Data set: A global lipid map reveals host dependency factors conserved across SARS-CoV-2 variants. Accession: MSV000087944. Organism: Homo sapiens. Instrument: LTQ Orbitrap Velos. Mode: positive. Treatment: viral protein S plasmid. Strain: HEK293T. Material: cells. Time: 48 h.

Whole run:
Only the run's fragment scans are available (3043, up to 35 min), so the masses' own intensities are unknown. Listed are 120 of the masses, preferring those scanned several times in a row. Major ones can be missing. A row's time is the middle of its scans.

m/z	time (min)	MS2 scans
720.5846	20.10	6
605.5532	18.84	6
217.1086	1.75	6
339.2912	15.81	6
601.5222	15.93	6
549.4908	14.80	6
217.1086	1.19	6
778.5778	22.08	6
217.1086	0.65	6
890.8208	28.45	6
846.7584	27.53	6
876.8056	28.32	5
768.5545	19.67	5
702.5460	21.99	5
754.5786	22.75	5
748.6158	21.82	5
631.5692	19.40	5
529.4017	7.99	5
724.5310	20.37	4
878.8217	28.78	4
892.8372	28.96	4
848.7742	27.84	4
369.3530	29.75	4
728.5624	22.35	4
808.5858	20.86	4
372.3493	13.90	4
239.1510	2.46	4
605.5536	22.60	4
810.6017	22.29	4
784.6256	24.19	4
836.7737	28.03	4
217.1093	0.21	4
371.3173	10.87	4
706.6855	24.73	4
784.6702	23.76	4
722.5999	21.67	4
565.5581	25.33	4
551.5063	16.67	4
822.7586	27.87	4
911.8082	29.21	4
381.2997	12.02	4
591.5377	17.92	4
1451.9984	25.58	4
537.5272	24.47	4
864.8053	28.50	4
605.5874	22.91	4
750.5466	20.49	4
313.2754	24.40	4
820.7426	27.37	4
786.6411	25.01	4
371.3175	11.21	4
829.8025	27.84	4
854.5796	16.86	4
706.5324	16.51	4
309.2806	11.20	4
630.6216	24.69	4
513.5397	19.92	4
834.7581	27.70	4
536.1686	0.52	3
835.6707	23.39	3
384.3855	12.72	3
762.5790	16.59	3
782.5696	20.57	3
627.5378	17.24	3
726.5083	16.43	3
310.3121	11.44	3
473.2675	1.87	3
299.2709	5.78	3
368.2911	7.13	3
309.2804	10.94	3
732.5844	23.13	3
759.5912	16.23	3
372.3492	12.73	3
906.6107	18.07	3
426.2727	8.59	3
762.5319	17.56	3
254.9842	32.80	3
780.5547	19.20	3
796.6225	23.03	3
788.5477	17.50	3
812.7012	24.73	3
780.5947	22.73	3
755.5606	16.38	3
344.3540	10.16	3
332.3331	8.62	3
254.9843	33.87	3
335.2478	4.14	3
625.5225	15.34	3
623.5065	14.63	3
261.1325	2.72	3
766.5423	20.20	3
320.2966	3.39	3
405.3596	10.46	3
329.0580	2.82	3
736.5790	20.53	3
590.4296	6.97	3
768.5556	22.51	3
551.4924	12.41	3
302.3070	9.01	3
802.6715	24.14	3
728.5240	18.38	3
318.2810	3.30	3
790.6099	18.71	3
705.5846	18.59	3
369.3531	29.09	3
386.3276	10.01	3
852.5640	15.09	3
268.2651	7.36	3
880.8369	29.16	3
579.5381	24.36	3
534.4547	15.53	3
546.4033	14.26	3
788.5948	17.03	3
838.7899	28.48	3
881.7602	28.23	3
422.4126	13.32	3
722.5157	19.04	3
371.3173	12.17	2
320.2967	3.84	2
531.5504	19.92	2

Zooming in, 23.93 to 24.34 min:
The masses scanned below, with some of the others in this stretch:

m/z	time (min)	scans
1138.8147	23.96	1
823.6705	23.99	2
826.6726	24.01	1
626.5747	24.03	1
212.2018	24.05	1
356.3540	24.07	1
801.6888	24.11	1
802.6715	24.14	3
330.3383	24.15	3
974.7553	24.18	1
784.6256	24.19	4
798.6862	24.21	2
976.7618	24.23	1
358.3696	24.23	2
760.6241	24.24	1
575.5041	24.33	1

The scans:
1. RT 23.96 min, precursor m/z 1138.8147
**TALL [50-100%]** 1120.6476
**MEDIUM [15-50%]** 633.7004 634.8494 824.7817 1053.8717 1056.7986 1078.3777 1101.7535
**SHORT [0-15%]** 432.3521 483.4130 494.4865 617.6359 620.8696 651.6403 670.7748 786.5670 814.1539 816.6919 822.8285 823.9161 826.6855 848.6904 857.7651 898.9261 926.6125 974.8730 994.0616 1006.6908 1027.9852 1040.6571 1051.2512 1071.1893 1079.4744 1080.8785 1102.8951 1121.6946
Ion formula probably C60H114NO18+. What was isolated is the M+2 isotope of that ion.

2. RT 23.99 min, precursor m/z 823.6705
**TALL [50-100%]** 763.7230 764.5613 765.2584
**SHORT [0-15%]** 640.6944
Composition C46H93N2NaO6P+; not identified further. This scan alone may not settle the call. Some main peaks are unassigned, so the spectrum may be mixed.

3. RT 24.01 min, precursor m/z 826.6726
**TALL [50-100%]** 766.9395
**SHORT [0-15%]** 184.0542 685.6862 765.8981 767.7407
Ion formula probably C48H93NO7P+. This scan alone may not settle the call. Some main peaks are unassigned, so the spectrum may be mixed.

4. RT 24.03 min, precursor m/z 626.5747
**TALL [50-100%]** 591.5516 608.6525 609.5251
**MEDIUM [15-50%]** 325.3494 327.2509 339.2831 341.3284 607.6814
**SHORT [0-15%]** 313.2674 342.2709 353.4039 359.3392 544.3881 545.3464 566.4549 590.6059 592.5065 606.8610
Ion formula probably C38H76NO5+. This scan alone may not settle the call. Some main peaks are unassigned, so the spectrum may be mixed.

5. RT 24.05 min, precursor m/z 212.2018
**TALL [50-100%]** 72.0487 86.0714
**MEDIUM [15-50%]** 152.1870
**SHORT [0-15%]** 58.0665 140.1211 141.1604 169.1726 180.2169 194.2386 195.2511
Ion formula probably C13H26NO+. Some main peaks are unassigned, so the spectrum may be mixed.

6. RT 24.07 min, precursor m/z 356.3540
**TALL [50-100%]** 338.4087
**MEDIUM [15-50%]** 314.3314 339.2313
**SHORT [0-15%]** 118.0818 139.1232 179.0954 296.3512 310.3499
Ion formula probably C22H46NO2+. Some main peaks are unassigned, so the spectrum may be mixed.

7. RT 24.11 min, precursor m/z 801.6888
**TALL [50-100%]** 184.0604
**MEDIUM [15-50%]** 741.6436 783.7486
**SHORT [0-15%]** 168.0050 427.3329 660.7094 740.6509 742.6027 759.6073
Ion formula probably C46H94N2O6P+. This scan alone may not settle the call.

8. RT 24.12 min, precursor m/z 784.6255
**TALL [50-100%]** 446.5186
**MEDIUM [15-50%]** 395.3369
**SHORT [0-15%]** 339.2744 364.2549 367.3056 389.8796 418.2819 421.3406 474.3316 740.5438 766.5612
Ion formula probably C45H87NO7P+.

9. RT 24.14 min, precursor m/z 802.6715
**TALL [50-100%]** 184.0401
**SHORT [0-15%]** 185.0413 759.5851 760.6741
Ion formula probably C46H93NO7P+. This scan alone may not settle the call.

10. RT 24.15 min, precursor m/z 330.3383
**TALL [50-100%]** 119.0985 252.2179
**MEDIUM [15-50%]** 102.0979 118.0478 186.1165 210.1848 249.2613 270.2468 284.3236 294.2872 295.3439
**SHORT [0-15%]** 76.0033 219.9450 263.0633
Ion formula probably C20H44NO2+. Some main peaks are unassigned, so the spectrum may be mixed.

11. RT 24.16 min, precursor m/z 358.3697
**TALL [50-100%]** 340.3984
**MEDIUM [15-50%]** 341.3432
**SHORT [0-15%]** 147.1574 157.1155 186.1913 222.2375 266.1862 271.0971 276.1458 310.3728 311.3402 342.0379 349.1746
Composition C22H48NO2+; not identified further. Some main peaks are unassigned, so the spectrum may be mixed.

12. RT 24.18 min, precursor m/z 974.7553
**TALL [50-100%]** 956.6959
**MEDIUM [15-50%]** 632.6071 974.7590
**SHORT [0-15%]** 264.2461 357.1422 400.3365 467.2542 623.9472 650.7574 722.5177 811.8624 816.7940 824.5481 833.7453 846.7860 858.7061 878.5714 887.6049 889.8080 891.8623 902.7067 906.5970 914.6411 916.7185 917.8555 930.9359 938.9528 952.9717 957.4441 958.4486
Ion formula probably C54H104NO13+. This scan alone may not settle the call. Some main peaks are unassigned, so the spectrum may be mixed.

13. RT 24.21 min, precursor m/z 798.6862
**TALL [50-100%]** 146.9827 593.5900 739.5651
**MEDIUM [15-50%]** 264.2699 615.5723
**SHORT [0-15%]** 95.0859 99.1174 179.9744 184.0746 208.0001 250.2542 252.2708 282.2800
Ion formula probably C47H92NO8+. This scan alone may not settle the call.

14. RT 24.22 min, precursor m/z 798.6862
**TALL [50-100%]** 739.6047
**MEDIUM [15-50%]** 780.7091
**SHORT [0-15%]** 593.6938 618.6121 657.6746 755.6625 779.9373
Ion formula probably C47H92NO8+. This scan alone may not settle the call.

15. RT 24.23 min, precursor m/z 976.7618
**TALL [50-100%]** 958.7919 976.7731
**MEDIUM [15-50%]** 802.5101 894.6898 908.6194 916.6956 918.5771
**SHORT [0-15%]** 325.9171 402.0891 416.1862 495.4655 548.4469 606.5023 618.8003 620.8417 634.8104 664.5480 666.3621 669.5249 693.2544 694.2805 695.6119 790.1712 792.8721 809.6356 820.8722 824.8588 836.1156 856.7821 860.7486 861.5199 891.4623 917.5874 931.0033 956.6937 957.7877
Ion formula probably C54H104NO13+. What was isolated is the M+2 isotope of that ion.

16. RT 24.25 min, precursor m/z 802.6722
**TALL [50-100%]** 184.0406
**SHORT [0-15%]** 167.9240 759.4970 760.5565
Ion formula probably C46H93NO7P+. This scan alone may not settle the call.

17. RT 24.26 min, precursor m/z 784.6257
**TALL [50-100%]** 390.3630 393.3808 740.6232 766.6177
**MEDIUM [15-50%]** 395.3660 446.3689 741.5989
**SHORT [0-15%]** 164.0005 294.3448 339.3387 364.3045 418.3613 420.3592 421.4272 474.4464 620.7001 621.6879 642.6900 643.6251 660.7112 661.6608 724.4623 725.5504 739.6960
Composition C45H87NO7P+; not identified further. This scan alone may not settle the call.

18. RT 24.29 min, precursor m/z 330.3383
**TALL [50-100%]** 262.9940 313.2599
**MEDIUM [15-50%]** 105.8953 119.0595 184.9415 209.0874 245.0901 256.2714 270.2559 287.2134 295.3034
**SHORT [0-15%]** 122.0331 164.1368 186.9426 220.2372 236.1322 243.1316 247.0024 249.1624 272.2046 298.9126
Ion formula probably C20H44NO2+. Some main peaks are unassigned, so the spectrum may be mixed.

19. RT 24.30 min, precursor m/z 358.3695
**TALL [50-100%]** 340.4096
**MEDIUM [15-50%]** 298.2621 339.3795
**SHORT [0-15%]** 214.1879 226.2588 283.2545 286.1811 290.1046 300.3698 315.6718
Ion formula probably C22H48NO2+. This scan alone may not settle the call. Some main peaks are unassigned, so the spectrum may be mixed.

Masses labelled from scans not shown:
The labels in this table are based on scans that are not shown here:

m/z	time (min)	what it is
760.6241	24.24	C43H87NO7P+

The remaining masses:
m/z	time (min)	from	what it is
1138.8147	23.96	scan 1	perhaps an isotope peak of C60H114NO18+
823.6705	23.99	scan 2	probably C46H93N2NaO6P+ (the spectrum may be mixed)
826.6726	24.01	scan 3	tentatively C48H93NO7P+ (the spectrum may be mixed)
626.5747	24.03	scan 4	tentatively C38H76NO5+ (the spectrum may be mixed)
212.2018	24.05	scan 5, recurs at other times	tentatively C13H26NO+ (the spectrum may be mixed) (perhaps background, or a peak's tail)
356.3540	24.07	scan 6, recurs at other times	tentatively C22H46NO2+ (the spectrum may be mixed) (perhaps background, or a peak's tail)
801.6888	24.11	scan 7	tentatively C46H94N2O6P+
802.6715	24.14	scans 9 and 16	tentatively C46H93NO7P+
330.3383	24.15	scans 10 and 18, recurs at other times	tentatively C20H44NO2+ (the spectrum may be mixed) (perhaps background, or a peak's tail)
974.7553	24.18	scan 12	tentatively C54H104NO13+ (the spectrum may be mixed)
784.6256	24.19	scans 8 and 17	tentatively C45H87NO7P+
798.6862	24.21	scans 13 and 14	tentatively C47H92NO8+
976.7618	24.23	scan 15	perhaps an isotope peak of C54H104NO13+
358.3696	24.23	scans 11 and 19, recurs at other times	probably C22H48NO2+ (the spectrum may be mixed) (perhaps background, or a peak's tail)
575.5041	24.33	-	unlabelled